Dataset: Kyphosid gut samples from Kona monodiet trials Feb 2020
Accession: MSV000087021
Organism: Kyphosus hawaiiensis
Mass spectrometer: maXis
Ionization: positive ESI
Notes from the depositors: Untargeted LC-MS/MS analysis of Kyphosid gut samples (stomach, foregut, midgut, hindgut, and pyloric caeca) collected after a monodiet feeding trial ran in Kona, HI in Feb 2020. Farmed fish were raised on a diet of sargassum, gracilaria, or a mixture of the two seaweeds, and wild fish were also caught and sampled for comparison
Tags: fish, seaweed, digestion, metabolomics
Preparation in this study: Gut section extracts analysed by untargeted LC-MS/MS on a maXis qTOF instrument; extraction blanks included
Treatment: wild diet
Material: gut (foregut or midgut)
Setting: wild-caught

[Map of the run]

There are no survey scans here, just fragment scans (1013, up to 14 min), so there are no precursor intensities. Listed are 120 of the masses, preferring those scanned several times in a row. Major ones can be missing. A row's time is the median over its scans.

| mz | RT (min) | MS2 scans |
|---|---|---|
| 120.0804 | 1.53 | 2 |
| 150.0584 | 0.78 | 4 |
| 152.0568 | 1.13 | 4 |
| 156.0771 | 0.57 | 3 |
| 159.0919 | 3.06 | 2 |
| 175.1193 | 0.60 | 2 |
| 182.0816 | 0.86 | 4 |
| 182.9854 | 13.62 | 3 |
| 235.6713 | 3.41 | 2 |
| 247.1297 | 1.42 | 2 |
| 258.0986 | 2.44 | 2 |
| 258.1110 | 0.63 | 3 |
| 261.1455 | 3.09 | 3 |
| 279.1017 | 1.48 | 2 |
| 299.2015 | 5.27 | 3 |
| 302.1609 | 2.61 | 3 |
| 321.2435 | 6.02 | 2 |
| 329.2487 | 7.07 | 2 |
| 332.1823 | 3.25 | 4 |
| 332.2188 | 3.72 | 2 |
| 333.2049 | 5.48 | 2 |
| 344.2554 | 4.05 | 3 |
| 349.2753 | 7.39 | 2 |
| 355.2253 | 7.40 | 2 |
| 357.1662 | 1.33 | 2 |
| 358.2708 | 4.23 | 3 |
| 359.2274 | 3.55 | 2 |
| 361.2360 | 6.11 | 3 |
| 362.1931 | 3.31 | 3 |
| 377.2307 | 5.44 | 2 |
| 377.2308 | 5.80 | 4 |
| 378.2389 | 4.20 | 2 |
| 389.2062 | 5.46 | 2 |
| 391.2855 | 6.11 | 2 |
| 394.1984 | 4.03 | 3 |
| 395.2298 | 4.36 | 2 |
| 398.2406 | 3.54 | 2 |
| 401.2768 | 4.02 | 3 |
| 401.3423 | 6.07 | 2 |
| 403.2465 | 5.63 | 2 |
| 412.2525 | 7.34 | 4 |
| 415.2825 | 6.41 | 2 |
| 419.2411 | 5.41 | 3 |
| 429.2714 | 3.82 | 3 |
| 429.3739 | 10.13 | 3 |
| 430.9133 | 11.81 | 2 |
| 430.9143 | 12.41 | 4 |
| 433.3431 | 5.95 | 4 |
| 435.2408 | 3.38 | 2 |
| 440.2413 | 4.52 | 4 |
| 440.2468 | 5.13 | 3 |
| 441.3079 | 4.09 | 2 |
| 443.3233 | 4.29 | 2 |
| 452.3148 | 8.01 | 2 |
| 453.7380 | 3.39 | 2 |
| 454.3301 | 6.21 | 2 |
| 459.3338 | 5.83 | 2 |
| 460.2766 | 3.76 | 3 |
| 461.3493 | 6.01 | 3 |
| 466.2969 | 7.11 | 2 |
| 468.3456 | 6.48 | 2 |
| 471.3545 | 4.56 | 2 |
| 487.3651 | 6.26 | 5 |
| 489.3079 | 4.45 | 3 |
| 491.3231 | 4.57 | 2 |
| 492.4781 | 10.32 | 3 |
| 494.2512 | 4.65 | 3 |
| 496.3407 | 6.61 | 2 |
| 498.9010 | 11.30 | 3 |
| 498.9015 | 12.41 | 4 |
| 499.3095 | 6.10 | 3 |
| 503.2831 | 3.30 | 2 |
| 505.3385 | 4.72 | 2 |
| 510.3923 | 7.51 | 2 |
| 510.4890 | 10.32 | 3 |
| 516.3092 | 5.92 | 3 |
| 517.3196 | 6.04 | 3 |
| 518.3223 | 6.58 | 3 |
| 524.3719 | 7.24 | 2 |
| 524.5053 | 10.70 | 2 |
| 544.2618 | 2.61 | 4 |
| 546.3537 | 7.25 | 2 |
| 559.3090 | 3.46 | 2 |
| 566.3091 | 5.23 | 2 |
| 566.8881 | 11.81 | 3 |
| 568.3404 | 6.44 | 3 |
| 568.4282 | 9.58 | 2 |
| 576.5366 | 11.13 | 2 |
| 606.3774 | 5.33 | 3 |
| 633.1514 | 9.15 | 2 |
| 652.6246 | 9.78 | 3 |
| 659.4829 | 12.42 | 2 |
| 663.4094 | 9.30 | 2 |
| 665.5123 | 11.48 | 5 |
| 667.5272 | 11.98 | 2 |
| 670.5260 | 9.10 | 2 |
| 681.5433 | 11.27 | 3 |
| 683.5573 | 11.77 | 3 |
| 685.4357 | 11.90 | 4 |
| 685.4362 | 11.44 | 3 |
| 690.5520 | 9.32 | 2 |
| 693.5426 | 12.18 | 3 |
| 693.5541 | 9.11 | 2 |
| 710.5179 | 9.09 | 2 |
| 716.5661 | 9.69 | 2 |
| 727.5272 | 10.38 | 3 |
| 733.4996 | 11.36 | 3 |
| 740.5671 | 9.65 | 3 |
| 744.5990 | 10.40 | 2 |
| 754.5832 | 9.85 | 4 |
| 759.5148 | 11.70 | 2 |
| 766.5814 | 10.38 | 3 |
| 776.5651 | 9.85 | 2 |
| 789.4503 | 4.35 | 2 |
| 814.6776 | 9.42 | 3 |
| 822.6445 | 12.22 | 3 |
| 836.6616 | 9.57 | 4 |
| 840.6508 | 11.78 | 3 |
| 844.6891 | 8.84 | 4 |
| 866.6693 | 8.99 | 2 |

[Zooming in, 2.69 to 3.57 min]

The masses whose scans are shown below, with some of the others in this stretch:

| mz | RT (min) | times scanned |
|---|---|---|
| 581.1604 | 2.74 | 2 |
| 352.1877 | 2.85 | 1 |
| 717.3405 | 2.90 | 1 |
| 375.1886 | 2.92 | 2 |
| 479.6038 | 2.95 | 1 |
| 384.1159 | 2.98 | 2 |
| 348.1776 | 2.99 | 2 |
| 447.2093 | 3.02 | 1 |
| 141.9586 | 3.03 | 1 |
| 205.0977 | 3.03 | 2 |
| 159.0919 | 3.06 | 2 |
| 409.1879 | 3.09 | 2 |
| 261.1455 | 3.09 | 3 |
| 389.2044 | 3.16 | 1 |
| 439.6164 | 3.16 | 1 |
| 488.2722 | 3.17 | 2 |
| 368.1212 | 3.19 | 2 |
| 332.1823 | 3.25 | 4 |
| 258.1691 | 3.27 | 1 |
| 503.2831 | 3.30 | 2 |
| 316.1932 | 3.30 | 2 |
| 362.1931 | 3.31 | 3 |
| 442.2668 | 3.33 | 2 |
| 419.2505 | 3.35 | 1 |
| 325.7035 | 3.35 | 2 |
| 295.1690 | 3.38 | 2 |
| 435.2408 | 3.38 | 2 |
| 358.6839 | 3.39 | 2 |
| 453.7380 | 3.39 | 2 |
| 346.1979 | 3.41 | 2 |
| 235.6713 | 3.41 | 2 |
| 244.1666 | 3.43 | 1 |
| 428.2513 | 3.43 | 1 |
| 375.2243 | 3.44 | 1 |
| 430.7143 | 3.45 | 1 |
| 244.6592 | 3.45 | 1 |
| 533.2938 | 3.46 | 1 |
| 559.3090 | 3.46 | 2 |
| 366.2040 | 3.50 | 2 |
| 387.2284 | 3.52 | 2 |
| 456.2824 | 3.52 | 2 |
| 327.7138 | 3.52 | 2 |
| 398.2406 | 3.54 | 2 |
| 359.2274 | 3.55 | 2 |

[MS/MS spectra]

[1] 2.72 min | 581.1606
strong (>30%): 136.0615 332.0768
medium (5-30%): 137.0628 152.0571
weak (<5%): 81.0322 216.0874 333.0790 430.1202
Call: [M+H]+ of C20H25N10O9P; a weak lead is Nc1nc2c(ncn2C2CC(OP(=O)(O)OCC3OC(n4cnc5c(N)ncnc54)CC3O)C(CO)O2)c(=O)[nH]1 or something close to it. Likely class: Purine nucleotides.
Candidates for C20H25N10O9P [M+H]+, with the chance of each:
Nc1nc2c(ncn2C2CC(OP(=O)(O)OCC3OC(n4cnc5c(N)ncnc54)CC3O)C(CO)O2)c(=O)[nH]1, p=0.23
Nc1nc2c(ncn2C2CC(O)C(COP(=O)(O)OC3CC(n4cnc5c(N)ncnc54)OC3CO)O2)c(=O)[nH]1, p=0.21
Nc1nc2c(ncn2C2CC(O)C(COP(=O)(O)OCC3OC(n4cnc5c(N)ncnc54)CC3O)O2)c(=O)[nH]1, p=0.06
none of these, p=0.50
Fragment ions:
136.0615: C5H6N5+
152.0571: C5H6N5O+

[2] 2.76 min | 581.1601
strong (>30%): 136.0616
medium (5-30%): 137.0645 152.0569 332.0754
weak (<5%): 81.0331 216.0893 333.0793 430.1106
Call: [M+H]+ of C20H25N10O9P; a weak lead is Nc1nc2c(ncn2C2CC(OP(=O)(O)OCC3OC(n4cnc5c(N)ncnc54)CC3O)C(CO)O2)c(=O)[nH]1 or something close to it. Likely class: Purine nucleotides.
Candidates for C20H25N10O9P [M+H]+, with the chance of each:
Nc1nc2c(ncn2C2CC(OP(=O)(O)OCC3OC(n4cnc5c(N)ncnc54)CC3O)C(CO)O2)c(=O)[nH]1, p=0.23
Nc1nc2c(ncn2C2CC(O)C(COP(=O)(O)OC3CC(n4cnc5c(N)ncnc54)OC3CO)O2)c(=O)[nH]1, p=0.21
Nc1nc2c(ncn2C2CC(O)C(COP(=O)(O)OCC3OC(n4cnc5c(N)ncnc54)CC3O)O2)c(=O)[nH]1, p=0.06
none of these, p=0.50
Fragment ions:
136.0616: C5H6N5+
152.0569: C5H6N5O+

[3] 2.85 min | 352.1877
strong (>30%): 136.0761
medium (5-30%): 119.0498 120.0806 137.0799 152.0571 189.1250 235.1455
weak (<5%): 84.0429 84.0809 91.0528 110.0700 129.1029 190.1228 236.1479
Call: [M+H]+ of C17H25N3O5; a weak lead is Tyr-Leu-Gly, CC(C)CC(NC(=O)C(N)Cc1ccc(O)cc1)C(=O)NCC(=O)O or something close to it.
Candidates for C17H25N3O5 [M+H]+, with the chance of each:
Tyr-Leu-Gly, CC(C)CC(NC(=O)C(N)Cc1ccc(O)cc1)C(=O)NCC(=O)O, p=0.17
Tyr-Ile-Gly, CCC(C)C(NC(=O)C(N)Cc1ccc(O)cc1)C(=O)NCC(=O)O, p=0.05
none of these, p=0.78
Fragment ions:
84.0809: C5H10N+
119.0498: C8H7O+
120.0806: C8H10N+
136.0761: C8H10NO+

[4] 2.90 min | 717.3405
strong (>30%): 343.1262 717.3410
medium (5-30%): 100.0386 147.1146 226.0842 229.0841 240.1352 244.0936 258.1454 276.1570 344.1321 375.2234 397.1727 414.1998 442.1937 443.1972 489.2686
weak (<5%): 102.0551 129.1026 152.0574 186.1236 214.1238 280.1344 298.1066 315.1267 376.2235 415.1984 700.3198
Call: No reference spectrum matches. No confident formula. Small ions: 129.1026 C6H13N2O+, 102.0551 C4H8NO2+, 100.0386 C4H6NO2+.

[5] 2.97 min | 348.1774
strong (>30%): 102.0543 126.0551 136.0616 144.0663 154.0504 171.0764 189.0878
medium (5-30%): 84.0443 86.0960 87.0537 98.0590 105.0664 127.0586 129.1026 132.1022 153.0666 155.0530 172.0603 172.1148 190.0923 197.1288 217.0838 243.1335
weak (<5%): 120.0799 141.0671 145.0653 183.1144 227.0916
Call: Ion formula C14H26N3O7+; adduct and structure open.
Fragment ions:
84.0443: C4H6NO+
86.0960: C5H12N+
98.0590: C5H8NO+
102.0543: C4H8NO2+
105.0664: C3H9N2O2+
120.0799: C8H10N+
126.0551: C6H8NO2+
129.1026: C6H13N2O+
132.1022: C6H14NO2+
144.0663: C6H10NO3+
145.0653: C10H9O+
153.0666: C7H9N2O2+
154.0504: C7H8NO3+
171.0764: C7H11N2O3+
172.0603: C7H10NO4+
197.1288: C10H17N2O2+
217.0838: C11H11N3O2+•
227.0916: C11H15O5+
243.1335: C11H19N2O4+

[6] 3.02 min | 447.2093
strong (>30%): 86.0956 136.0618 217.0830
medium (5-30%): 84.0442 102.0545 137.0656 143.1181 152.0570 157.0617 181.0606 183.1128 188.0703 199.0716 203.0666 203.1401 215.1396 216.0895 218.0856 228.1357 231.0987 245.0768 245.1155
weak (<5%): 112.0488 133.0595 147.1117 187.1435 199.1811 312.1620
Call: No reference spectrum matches. No confident formula. Small ions: 143.1181 C7H15N2O+, 136.0618 C5H6N5+, 102.0545 C4H8NO2+, 86.0956 C5H12N+, 84.0442 C4H6NO+.

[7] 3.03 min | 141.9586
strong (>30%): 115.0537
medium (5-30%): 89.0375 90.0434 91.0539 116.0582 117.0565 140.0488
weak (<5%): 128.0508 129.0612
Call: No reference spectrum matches. No confident formula.

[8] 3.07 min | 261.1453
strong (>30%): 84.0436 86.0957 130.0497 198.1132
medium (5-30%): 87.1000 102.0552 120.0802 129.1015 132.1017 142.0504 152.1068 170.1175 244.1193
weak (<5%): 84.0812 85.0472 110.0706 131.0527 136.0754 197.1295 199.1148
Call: Likely gamma-Glutamylleucine, CC(C)CC(NC(=O)CCC(N)C(=O)O)C(=O)O or a close isomer (C11H20N2O5, [M+H]+). Likely class: Carboxylic acids and derivatives.
Candidates for C11H20N2O5 [M+H]+, with the chance of each:
gamma-Glutamylleucine, CC(C)CC(NC(=O)CCC(N)C(=O)O)C(=O)O, p=0.47
gamma-Glu-Ile, CCC(C)C(NC(=O)CCC(N)C(=O)O)C(=O)O, p=0.05
CC(C)CC(NC(CCC(N)=O)C(=O)O)C(=O)O, p=0.04
Glu-Leu, CC(C)CC(NC(=O)C(N)CCC(=O)O)C(=O)O, p=0.03
none of these, p=0.41
Fragment ions:
84.0436: C4H6NO+
86.0957: C5H12N+
102.0552: C4H8NO2+
120.0802: C8H10N+
129.1015: C6H13N2O+
130.0497: C5H8NO3+
132.1017: C6H14NO2+
142.0504: C6H8NO3+
152.1068: C9H14NO+
170.1175: C9H16NO2+
198.1132: C10H16NO3+

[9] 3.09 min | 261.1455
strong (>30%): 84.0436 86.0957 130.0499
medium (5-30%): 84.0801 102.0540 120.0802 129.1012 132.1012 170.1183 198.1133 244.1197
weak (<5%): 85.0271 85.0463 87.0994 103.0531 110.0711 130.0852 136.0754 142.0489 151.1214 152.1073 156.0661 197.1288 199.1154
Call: Likely gamma-Glutamylleucine, CC(C)CC(NC(=O)CCC(N)C(=O)O)C(=O)O or a close isomer (C11H20N2O5, [M+H]+). Likely class: Carboxylic acids and derivatives.
Candidates for C11H20N2O5 [M+H]+, with the chance of each:
gamma-Glutamylleucine, CC(C)CC(NC(=O)CCC(N)C(=O)O)C(=O)O, p=0.47
gamma-Glu-Ile, CCC(C)C(NC(=O)CCC(N)C(=O)O)C(=O)O, p=0.05
CC(C)CC(NC(CCC(N)=O)C(=O)O)C(=O)O, p=0.04
Glu-Leu, CC(C)CC(NC(=O)C(N)CCC(=O)O)C(=O)O, p=0.03
none of these, p=0.41
Fragment ions:
84.0436: C4H6NO+
84.0801: C5H10N+
86.0957: C5H12N+
102.0540: C4H8NO2+
120.0802: C8H10N+
129.1012: C6H13N2O+
130.0499: C5H8NO3+
132.1012: C6H14NO2+
142.0489: C6H8NO3+
156.0661: C7H10NO3+
170.1183: C9H16NO2+

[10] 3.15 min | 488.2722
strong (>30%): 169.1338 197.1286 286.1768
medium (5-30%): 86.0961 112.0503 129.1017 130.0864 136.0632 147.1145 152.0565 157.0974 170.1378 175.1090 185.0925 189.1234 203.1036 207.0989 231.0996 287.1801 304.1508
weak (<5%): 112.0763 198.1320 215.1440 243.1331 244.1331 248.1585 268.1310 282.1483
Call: Ion formula probably C21H38N5O8+. A better scan would help confirm this.
Candidates for C21H37N5O8 [M+H]+, with the chance of each:
CC(C)CC(N)C(=O)NC(C)C(=O)N1CCCC1C(=O)NC(CO)C(=O)NC(C(=O)O)C(C)O, p=0.07
CCC(C)C(NC(=O)C(C)N)C(=O)N1CCCC1C(=O)NC(CO)C(=O)NC(C(=O)O)C(C)O (in silico), p=0.03
none of these, p=0.90
Fragment ions:
86.0961: C5H12N+
112.0503: C4H6N3O+
112.0763: C6H10NO+
129.1017: C6H13N2O+
130.0864: C6H12NO2+
152.0565: C5H6N5O+
157.0974: C7H13N2O2+
169.1338: C9H17N2O+
185.0925: C8H13N2O3+
189.1234: C8H17N2O3+
197.1286: C10H17N2O2+
304.1508: C12H22N3O6+

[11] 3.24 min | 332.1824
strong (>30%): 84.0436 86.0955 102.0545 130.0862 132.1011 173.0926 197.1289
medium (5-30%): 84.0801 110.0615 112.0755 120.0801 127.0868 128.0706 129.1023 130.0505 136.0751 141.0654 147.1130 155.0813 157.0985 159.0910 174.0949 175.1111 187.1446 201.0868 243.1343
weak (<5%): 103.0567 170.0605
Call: Likely formula C14H25N3O6 ([M+H]+, ion C14H26N3O6+).
Fragment ions:
84.0436: C4H6NO+
84.0801: C5H10N+
86.0955: C5H12N+
102.0545: C4H8NO2+
112.0755: C6H10NO+
120.0801: C8H10N+
127.0868: C6H11N2O+
128.0706: C6H10NO2+
129.1023: C6H13N2O+
130.0505: C5H8NO3+
130.0862: C6H12NO2+
132.1011: C6H14NO2+
136.0751: C8H10NO+
141.0654: C6H9N2O2+
147.1130: C6H15N2O2+
155.0813: C7H11N2O2+
159.0910: C10H11N2+
170.0605: C11H8NO+
173.0926: C7H13N2O3+
175.1111: C12H15O+
187.1446: C9H19N2O2+
197.1289: C10H17N2O2+
201.0868: C8H13N2O4+
243.1343: C11H19N2O4+

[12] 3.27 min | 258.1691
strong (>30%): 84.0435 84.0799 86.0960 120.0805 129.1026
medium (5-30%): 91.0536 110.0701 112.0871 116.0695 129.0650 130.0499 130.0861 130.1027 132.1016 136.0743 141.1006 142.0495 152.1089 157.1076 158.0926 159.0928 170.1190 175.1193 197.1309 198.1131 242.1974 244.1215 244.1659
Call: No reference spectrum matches. No confident formula. Small ions: 142.0495 C6H8NO3+, 132.1016 C6H14NO2+, 130.0861 C6H12NO2+, 130.0499 C5H8NO3+, 86.0960 C5H12N+.

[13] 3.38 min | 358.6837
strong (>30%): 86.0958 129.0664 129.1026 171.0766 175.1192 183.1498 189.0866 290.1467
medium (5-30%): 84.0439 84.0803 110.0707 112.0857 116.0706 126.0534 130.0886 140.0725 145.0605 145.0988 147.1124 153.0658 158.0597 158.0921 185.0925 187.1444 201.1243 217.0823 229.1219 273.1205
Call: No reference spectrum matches. No confident formula. Small ions: 158.0921 C6H12N3O2+, 153.0658 C7H9N2O2+, 147.1124 C6H15N2O2+, 145.0605 C5H9N2O3+, 129.1026 C6H13N2O+, 116.0706 C5H10NO2+, 110.0707 C5H8N3+, 86.0958 C5H12N+, 84.0803 C5H10N+, 84.0439 C4H6NO+.

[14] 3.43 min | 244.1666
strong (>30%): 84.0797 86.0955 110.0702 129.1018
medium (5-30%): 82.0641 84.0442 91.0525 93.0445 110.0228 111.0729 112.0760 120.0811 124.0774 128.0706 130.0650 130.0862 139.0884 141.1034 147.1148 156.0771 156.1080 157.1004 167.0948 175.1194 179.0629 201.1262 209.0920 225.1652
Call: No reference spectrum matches. No confident formula. Small ions: 130.0862 C6H12NO2+, 128.0706 C6H10NO2+, 120.0811 C8H10N+, 112.0760 C6H10NO+, 84.0442 C4H6NO+.

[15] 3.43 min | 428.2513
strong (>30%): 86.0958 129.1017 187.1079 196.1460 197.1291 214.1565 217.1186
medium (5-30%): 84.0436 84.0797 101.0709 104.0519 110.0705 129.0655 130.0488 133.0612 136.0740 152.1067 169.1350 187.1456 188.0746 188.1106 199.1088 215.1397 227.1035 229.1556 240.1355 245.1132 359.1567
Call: Ion formula probably C19H34N5O6+.
Fragment ions:
84.0436: C4H6NO+
86.0958: C5H12N+
101.0709: C4H9N2O+
110.0705: C5H8N3+
129.0655: C5H9N2O2+
129.1017: C6H13N2O+
133.0612: C4H9N2O3+
136.0740: C6H8N4+•
152.1067: C9H14NO+
187.1079: C8H15N2O3+
197.1291: C10H17N2O2+
215.1397: C10H19N2O3+
217.1186: C9H17N2O4+
240.1355: C13H20O4+•
245.1132: C10H17N2O5+

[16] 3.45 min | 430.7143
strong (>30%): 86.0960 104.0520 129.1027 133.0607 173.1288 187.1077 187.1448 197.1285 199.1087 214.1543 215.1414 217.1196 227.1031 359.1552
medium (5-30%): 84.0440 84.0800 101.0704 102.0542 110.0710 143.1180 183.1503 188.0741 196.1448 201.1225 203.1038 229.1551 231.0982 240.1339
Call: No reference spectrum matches. No confident formula. Small ions: 143.1180 C7H15N2O+, 129.1027 C6H13N2O+, 110.0710 C5H8N3+, 102.0542 C4H8NO2+, 101.0704 C4H9N2O+, 86.0960 C5H12N+, 84.0800 C5H10N+, 84.0440 C4H6NO+.

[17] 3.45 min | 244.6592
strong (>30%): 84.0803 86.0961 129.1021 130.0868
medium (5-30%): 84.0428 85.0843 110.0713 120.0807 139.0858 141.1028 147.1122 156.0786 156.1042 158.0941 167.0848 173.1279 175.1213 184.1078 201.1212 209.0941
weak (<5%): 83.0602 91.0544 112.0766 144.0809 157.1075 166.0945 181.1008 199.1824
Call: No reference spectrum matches. No confident formula.

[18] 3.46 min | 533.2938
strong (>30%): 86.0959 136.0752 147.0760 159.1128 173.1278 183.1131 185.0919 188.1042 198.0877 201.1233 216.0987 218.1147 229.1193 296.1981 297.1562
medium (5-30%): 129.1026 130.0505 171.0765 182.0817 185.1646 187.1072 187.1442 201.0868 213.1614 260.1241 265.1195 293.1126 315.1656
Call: Likely formula C22H40N6O9 ([M+H]+, ion C22H41N6O9+). A better scan would help confirm this.
Fragment ions:
86.0959: C5H12N+
129.1026: C6H13N2O+
130.0505: C5H8NO3+
136.0752: C8H10NO+
147.0760: C5H11N2O3+
159.1128: C7H15N2O2+
171.0765: C7H11N2O3+
173.1278: C8H17N2O2+
182.0817: C9H12NO3+
183.1131: C9H15N2O2+
185.0919: C8H13N2O3+
185.1646: C10H21N2O+
187.1072: C8H15N2O3+
187.1442: C9H19N2O2+
198.0877: C8H12N3O3+
201.0868: C8H13N2O4+
201.1233: C9H17N2O3+
229.1193: C11H13N6+
260.1241: C10H18N3O5+
265.1195: C14H13N6+
293.1126: C14H17N2O5+
296.1981: C17H28O4+•
297.1562: C13H21N4O4+

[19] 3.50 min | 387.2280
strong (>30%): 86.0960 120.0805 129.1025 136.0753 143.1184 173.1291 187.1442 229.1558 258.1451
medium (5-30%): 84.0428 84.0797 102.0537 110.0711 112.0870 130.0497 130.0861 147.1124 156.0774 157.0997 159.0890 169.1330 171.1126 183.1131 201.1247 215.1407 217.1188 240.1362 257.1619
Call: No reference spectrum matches. Formula candidates: C22H31N2O4+, score 0.15. Small ions: 171.1126 C8H15N2O2+, 147.1124 C6H15N2O2+, 143.1184 C7H15N2O+, 136.0753 C8H10NO+, 130.0861 C6H12NO2+, 130.0497 C5H8NO3+, 129.1025 C6H13N2O+, 120.0805 C8H10N+, 112.0870 C5H10N3+, 110.0711 C5H8N3+, 86.0960 C5H12N+.

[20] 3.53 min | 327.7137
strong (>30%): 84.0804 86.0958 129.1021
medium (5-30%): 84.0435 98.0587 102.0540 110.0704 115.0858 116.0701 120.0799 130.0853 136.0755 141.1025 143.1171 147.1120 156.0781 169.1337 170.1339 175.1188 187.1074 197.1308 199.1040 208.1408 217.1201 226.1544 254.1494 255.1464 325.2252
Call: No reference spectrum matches. No confident formula. Small ions: 120.0799 C8H10N+, 116.0701 C5H10NO2+, 115.0858 C5H11N2O+, 86.0958 C5H12N+, 84.0804 C5H10N+.

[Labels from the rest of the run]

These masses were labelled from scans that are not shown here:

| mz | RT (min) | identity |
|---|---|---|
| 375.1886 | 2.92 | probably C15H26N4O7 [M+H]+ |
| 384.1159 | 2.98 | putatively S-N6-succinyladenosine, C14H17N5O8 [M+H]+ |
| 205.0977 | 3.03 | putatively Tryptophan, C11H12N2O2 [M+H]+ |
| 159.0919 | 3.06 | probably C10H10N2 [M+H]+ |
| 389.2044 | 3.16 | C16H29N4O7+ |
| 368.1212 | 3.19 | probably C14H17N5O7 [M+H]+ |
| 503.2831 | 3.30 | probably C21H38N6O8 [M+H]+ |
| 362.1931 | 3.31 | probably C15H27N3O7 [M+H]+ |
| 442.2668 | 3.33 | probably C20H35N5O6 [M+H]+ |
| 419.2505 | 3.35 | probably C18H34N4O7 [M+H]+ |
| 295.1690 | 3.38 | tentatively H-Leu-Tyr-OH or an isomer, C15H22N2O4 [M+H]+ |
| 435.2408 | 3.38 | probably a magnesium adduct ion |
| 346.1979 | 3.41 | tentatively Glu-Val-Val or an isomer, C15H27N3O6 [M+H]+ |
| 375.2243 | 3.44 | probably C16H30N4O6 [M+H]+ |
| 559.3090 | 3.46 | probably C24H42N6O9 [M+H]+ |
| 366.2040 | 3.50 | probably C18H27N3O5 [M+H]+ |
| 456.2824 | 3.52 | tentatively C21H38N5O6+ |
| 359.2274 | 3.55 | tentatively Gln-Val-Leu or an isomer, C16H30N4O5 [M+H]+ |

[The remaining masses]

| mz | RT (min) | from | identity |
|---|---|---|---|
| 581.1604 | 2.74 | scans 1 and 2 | tentatively Nc1nc2c(ncn2C2CC(OP(=O)(O)OCC3OC(n4cnc5c(N)ncnc54)CC3O)C(CO)O2)c(=O)[nH]1 or an isomer, C20H25N10O9P [M+H]+ |
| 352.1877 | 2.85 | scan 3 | tentatively Tyr-Leu-Gly or an isomer, C17H25N3O5 [M+H]+ |
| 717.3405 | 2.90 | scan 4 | not assigned |
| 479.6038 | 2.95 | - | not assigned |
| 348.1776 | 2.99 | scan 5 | C14H26N3O7+ |
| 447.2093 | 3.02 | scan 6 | not assigned |
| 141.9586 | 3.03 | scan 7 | not assigned |
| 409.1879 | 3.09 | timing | probably [2M+H]+ of the molecule that gives 205.0977 (putatively Tryptophan) |
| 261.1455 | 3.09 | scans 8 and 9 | likely gamma-Glutamylleucine or an isomer, C11H20N2O5 [M+H]+ |
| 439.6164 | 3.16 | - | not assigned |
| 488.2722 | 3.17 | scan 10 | tentatively C21H38N5O8+ |
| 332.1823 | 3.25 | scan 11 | probably C14H25N3O6 [M+H]+ |
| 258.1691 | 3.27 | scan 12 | not assigned |
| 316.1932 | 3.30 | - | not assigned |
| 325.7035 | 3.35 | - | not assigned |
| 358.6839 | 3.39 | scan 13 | not assigned |
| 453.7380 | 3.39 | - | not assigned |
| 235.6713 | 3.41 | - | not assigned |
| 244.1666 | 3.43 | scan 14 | not assigned |
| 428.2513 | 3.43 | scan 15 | tentatively C19H34N5O6+ |
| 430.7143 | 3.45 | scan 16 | not assigned |
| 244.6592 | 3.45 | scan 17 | not assigned |
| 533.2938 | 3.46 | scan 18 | probably C22H40N6O9 [M+H]+ |
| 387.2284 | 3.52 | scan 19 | not assigned |
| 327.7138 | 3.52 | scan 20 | not assigned |
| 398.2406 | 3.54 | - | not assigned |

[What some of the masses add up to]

- At 3.03 min, 2 masses probably come from one molecule, putatively Tryptophan (C11H12N2O2): 205.0977 [M+H]+ and 409.1879 [2M+H]+.